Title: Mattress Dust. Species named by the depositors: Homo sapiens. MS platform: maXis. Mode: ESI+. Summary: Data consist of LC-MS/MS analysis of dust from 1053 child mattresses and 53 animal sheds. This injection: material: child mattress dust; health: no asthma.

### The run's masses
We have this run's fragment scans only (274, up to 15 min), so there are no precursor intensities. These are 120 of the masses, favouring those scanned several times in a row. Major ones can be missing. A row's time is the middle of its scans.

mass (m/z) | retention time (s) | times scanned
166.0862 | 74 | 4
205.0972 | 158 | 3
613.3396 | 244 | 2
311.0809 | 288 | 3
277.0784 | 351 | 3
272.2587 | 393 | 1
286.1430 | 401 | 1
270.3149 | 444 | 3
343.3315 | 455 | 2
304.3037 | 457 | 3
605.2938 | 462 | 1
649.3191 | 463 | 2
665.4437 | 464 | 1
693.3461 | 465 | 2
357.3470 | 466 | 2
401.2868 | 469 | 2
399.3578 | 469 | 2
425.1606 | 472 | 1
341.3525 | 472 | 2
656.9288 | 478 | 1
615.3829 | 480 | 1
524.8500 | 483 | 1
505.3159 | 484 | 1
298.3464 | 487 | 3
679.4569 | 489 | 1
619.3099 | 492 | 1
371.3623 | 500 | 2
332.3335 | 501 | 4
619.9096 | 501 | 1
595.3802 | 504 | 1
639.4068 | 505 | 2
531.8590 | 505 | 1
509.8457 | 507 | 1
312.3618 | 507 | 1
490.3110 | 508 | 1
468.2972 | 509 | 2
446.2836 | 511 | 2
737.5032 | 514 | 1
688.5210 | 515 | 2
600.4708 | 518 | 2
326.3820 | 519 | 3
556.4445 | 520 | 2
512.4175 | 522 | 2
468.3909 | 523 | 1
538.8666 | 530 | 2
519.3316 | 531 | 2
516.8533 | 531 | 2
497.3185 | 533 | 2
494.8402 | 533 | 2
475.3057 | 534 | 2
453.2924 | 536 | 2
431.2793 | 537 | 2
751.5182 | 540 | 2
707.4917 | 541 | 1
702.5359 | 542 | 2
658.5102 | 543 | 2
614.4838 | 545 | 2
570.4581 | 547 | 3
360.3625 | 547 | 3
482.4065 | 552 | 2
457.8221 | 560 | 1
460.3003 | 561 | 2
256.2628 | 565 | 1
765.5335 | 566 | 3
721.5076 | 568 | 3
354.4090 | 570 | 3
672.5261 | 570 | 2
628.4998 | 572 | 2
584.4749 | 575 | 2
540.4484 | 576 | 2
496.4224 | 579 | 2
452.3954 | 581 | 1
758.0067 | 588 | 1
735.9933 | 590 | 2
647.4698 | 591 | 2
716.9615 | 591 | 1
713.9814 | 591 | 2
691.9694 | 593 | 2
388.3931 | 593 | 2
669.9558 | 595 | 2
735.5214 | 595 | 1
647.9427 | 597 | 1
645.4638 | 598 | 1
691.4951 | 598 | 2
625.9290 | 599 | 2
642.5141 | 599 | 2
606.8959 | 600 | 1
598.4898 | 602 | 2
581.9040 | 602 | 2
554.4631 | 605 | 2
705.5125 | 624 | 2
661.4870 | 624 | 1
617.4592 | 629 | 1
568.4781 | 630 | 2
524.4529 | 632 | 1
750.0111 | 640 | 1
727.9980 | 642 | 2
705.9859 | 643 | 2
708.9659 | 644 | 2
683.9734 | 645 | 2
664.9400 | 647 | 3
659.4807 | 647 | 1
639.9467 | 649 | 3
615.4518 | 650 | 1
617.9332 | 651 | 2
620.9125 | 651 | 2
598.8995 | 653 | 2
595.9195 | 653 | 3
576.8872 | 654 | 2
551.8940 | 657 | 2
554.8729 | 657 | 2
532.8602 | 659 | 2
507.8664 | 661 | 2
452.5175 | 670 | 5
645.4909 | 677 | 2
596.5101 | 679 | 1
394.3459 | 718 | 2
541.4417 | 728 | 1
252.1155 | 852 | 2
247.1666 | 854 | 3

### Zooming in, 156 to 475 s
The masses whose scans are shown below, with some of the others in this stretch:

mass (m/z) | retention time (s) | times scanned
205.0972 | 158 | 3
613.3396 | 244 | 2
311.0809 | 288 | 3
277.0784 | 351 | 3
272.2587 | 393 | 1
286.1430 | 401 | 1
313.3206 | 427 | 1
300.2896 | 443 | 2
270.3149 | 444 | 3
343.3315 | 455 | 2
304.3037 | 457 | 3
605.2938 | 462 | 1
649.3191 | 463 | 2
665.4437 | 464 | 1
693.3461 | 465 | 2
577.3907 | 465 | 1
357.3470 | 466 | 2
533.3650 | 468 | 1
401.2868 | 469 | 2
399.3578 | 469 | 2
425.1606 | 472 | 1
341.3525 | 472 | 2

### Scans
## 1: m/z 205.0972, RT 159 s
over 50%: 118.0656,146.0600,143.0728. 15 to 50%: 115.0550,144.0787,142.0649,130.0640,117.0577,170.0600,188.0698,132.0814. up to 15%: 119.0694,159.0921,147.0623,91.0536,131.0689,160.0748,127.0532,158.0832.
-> Level 2: Tryptophan | C11H12N2O2 | [M+H]+ | NC(Cc1c[nH]c2ccccc12)C(=O)O.
Assigned peaks:
- m/z 91.0536 C7H7+
- m/z 115.0550 C9H7+ loss of C2H6N2O2
- m/z 118.0656 C8H8N+ from *c1c[nH]c2ccccc12
- m/z 127.0532 C10H7+ loss of CH6N2O2
- m/z 130.0640 C9H8N+ indolylmethyl (quinolinium)
- m/z 132.0814 C9H10N+ from *Cc1c[nH]c2ccccc12
- m/z 142.0649 C10H8N+ loss of CH5NO2
- m/z 146.0600 C9H8NO+ loss of C2H5NO
- m/z 159.0921 C10H11N2+ tryptophan immonium
- m/z 170.0600 C11H8NO+ loss of H2O + NH3
- m/z 188.0698 C11H10NO2+ loss of NH3

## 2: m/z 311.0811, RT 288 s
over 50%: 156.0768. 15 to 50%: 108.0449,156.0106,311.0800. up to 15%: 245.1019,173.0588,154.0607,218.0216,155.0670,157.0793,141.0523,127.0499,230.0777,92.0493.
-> [M+H]+ of C12H14N4O4S, probably Sulfadimethoxine, COc1cc(NS(=O)(=O)c2ccc(N)cc2)nc(OC)n1. Confidence 0.78.
Chance of each structure for C12H14N4O4S [M+H]+:
- Sulfadimethoxine, COc1cc(NS(=O)(=O)c2ccc(N)cc2)nc(OC)n1: 0.78
- sulphamoprine, COc1cc(OC)nc(NS(=O)(=O)c2ccc(N)cc2)n1: 0.09
- Sulfadoxine, COc1ncnc(NS(=O)(=O)c2ccc(N)cc2)c1OC: 0.05
- not listed: 0.08
Assigned peaks:
- m/z 92.0493 C6H6N+ from *c1ccc(N)cc1
- m/z 108.0449 C6H6NO+
- m/z 127.0499 C5H7N2O2+
- m/z 154.0607 C6H8N3O2+ from *Nc1cc(OC)nc(OC)n1
- m/z 156.0106 C6H6NO2S+ from *S(=O)(=O)c1ccc(N)cc1
- m/z 156.0768 C6H10N3O2+ from *Nc1cc(OC)nc(OC)n1
- m/z 245.1019 C12H13N4O2+ loss of H2O2S
- m/z 311.0800 C12H15N4O4S+ precursor

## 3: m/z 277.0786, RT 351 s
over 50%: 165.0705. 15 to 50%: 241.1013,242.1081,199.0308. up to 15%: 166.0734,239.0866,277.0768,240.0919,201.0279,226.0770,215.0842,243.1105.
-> [M+H-H2O]+ of C19H15ClO, probably (2-Chlorophenyl)diphenylmethanol, OC(c1ccccc1)(c1ccccc1)c1ccccc1Cl. Confidence 0.76. Class: Triphenyl compounds.
Chance of each structure for C19H15ClO [M+H-H2O]+:
- (2-Chlorophenyl)diphenylmethanol, OC(c1ccccc1)(c1ccccc1)c1ccccc1Cl: 0.76
- not listed: 0.24
Assigned peaks:
- m/z 165.0705 C13H9+
- m/z 199.0308 C13H8Cl+ loss of C6H6
- m/z 241.1013 C19H13+ loss of HCl
- m/z 277.0768 C19H14Cl+ precursor

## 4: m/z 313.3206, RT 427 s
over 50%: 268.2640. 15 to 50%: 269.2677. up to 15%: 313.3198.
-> [M+H]+ of C19H40N2O; probably N-[3-(dimethylamino)propyl]tetradecanamide, CCCCCCCCCCCCCC(=O)NCCCN(C)C or a near isomer. Confidence 0.81. Class: Fatty Acyls.
Assigned peaks:
- m/z 268.2640 C17H34NO+ loss of C2H7N
- m/z 313.3198 C19H41N2O+ precursor

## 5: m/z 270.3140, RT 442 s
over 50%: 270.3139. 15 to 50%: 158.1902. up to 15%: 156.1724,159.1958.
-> [M]+ of C18H40N, probably Dimethyldioctylammonium, CCCCCCCC[N+](C)(C)CCCCCCCC. Confidence 0.83. Class: Organonitrogen compounds.
Chance of each structure for C18H40N [M]+:
- Dimethyldioctylammonium, CCCCCCCC[N+](C)(C)CCCCCCCC: 0.83
- not listed: 0.17
Assigned peaks:
- m/z 158.1902 C10H24N+
- m/z 270.3139 C18H40N+ precursor

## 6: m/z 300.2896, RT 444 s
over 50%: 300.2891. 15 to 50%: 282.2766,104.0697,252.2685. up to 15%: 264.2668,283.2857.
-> Ion C18H38NO2+, likely [M+H]+ of C18H37NO2; structure open. Confidence 0.82.
Assigned peaks:
- m/z 104.0697 C4H10NO2+
- m/z 252.2685 C17H34N+ loss of CH4O2
- m/z 264.2668 C18H34N+ loss of 2 H2O
- m/z 282.2766 C18H36NO+ loss of H2O
- m/z 300.2891 C18H38NO2+ precursor

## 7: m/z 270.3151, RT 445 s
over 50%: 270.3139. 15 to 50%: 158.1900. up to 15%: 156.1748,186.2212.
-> Ion formula C18H40N+; adduct and structure open. Confidence 0.99.
Assigned peaks:
- m/z 156.1748 C10H22N+
- m/z 158.1900 C10H24N+
- m/z 186.2212 C12H28N+ loss of C6H12
- m/z 270.3139 C18H40N+ precursor

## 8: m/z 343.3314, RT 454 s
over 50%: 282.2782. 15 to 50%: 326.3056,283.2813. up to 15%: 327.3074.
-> Ion C20H43N2O2+, likely [M+H]+ of C20H42N2O2; structure open. Confidence 0.99.
Assigned peaks:
- m/z 282.2782 C18H36NO+ loss of C2H7NO
- m/z 326.3056 C20H40NO2+ loss of NH3

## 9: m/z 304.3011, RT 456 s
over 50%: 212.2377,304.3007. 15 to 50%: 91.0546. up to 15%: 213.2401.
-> [M]+ of C21H38N: Benzododecinium, CCCCCCCCCCCC[N+](C)(C)Cc1ccccc1, or an isomer much like it. Confidence 0.97.
Assigned peaks:
- m/z 91.0546 C7H7+
- m/z 212.2377 C14H30N+ loss of C7H8
- m/z 304.3007 C21H38N+ precursor

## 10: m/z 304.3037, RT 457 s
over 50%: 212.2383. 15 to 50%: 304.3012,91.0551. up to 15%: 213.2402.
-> Best ion formula, uncertain: C21H38N+. Confidence 0.79.
Assigned peaks:
- m/z 91.0551 C7H7+
- m/z 212.2383 C14H30N+ loss of C7H8
- m/z 304.3012 C21H38N+ precursor

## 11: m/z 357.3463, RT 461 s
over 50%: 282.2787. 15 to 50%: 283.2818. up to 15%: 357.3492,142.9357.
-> Best ion formula, uncertain: C21H45N2O2+. Confidence 0.61.
Assigned peaks:
- m/z 282.2787 C18H36NO+ loss of C3H9NO
- m/z 357.3492 C21H45N2O2+ precursor

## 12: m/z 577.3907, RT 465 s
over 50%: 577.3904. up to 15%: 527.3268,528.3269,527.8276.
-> Ion formula C28H58NaO10+; adduct and structure open. This ion alone may not settle the call.

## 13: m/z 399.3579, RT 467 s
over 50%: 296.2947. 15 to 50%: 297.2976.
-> [M+H]+ of C23H46N2O3; probably pendecamaine, CCCCCCCCCCCCCCCC(=O)NCCC[N+](C)(C)CC(=O)[O-] or a near isomer. Confidence 0.80.
Assigned peaks:
- m/z 296.2947 C19H38NO+

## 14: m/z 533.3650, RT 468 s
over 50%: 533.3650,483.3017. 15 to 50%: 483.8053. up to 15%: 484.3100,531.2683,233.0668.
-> Best ion formula, uncertain: C26H54NaO9+. This ion alone may not settle the call.

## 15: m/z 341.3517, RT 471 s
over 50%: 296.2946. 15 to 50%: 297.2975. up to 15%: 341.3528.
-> [M+H]+ of C21H44N2O; probably N-[3-(dimethylamino)propyl]hexadecanamide, CCCCCCCCCCCCCCCC(=O)NCCCN(C)C or a near isomer. Confidence 0.74. Class: Fatty Acyls.
Assigned peaks:
- m/z 296.2946 C19H38NO+ loss of C2H7N
- m/z 341.3528 C21H45N2O+ precursor

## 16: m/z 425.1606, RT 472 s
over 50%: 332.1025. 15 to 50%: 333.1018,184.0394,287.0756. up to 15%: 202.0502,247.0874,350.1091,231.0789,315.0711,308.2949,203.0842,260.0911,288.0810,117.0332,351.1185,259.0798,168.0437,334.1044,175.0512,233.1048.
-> [M+H]+ of C25H20N4O3; best candidate, uncertain: Cc1ccc(C(N)=O)cc1N=Nc1c(O)c(C(=O)Nc2ccccc2)cc2ccccc12. Confidence 0.69.
Chance of each structure for C25H20N4O3 [M+H]+:
- Cc1ccc(C(N)=O)cc1N=Nc1c(O)c(C(=O)Nc2ccccc2)cc2ccccc12: 0.69
- not listed: 0.31
Assigned peaks:
- m/z 117.0332 C8H5O+
- m/z 168.0437 C11H6NO+
- m/z 175.0512 C9H7N2O2+
- m/z 184.0394 C11H6NO2+
- m/z 202.0502 C11H8NO3+
- m/z 203.0842 C16H11+
- m/z 247.0874 C16H11N2O+
- m/z 259.0798 C12H11N4O3+
- m/z 332.1025 C19H14N3O3+ loss of C6H7N

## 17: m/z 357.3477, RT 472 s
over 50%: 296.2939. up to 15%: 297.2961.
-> Ion C21H45N2O2+, likely [M+H]+ of C21H44N2O2; structure open. Confidence 0.97.
Chance of each structure for C21H44N2O2 [M+H]+:
- 3-(hexadecanoylamino)-N,N-dimethylpropan-1-amine oxide, CCCCCCCCCCCCCCCC(=O)NCCC[N+](C)(C)[O-]: 0.49
- N-[3-(2-hydroxyethylamino)propyl]hexadecanamide, CCCCCCCCCCCCCCCC(=O)NCCCNCCO: 0.04
- N-[2-(2-hydroxyethylamino)ethyl]heptadecanamide, CCCCCCCCCCCCCCCCC(=O)NCCNCCO: 0.03
- not listed: 0.44
Assigned peaks:
- m/z 296.2939 C19H38NO+ loss of C2H7NO

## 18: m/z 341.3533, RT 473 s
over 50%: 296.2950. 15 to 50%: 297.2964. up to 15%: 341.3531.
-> Ion C21H45N2O+, likely [M+H]+ of C21H44N2O; structure open. Confidence 0.99.
Chance of each structure for C21H44N2O [M+H]+:
- N-[3-(dimethylamino)propyl]hexadecanamide, CCCCCCCCCCCCCCCC(=O)NCCCN(C)C: 0.42
- N-[2-(dimethylamino)ethyl]-N-methylhexadecanamide, CCCCCCCCCCCCCCCC(=O)N(C)CCN(C)C: 0.05
- N-[2-(dimethylamino)ethyl]heptadecanamide, CCCCCCCCCCCCCCCCC(=O)NCCN(C)C: 0.04
- not listed: 0.49
Assigned peaks:
- m/z 296.2950 C19H38NO+ loss of C2H7N
- m/z 341.3531 C21H45N2O+ precursor

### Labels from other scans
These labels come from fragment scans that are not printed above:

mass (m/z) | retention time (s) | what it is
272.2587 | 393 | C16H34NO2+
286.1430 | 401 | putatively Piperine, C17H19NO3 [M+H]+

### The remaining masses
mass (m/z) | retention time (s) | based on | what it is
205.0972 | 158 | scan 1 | putatively Tryptophan, C11H12N2O2 [M+H]+
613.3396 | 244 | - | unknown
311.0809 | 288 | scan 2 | likely Sulfadimethoxine, C12H14N4O4S [M+H]+, often an added standard
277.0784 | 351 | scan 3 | likely (2-Chlorophenyl)diphenylmethanol, C19H15ClO [M+H-H2O]+
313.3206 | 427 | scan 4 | likely N-[3-(dimethylamino)propyl]tetradecanamide or an isomer, C19H40N2O [M+H]+, usually a lab contaminant
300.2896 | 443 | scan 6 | probably C18H37NO2 [M+H]+
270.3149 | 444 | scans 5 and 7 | likely Dimethyldioctylammonium, C18H40N [M]+, usually a lab contaminant
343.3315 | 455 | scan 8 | probably C20H42N2O2 [M+H]+
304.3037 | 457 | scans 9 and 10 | Benzododecinium or an isomer, C21H38N [M]+, usually a lab contaminant
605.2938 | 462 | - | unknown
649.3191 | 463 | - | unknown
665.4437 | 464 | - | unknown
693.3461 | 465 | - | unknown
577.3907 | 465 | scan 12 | probably C28H58NaO10+
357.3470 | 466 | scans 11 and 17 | probably C21H44N2O2 [M+H]+
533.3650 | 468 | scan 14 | tentatively C26H54NaO9+
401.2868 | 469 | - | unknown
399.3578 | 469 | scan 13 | likely pendecamaine or an isomer, C23H46N2O3 [M+H]+, usually a lab contaminant
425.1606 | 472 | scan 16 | tentatively Cc1ccc(C(N)=O)cc1N=Nc1c(O)c(C(=O)Nc2ccccc2)cc2ccccc12, C25H20N4O3 [M+H]+
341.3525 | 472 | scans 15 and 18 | likely N-[3-(dimethylamino)propyl]hexadecanamide or an isomer, C21H44N2O [M+H]+, usually a lab contaminant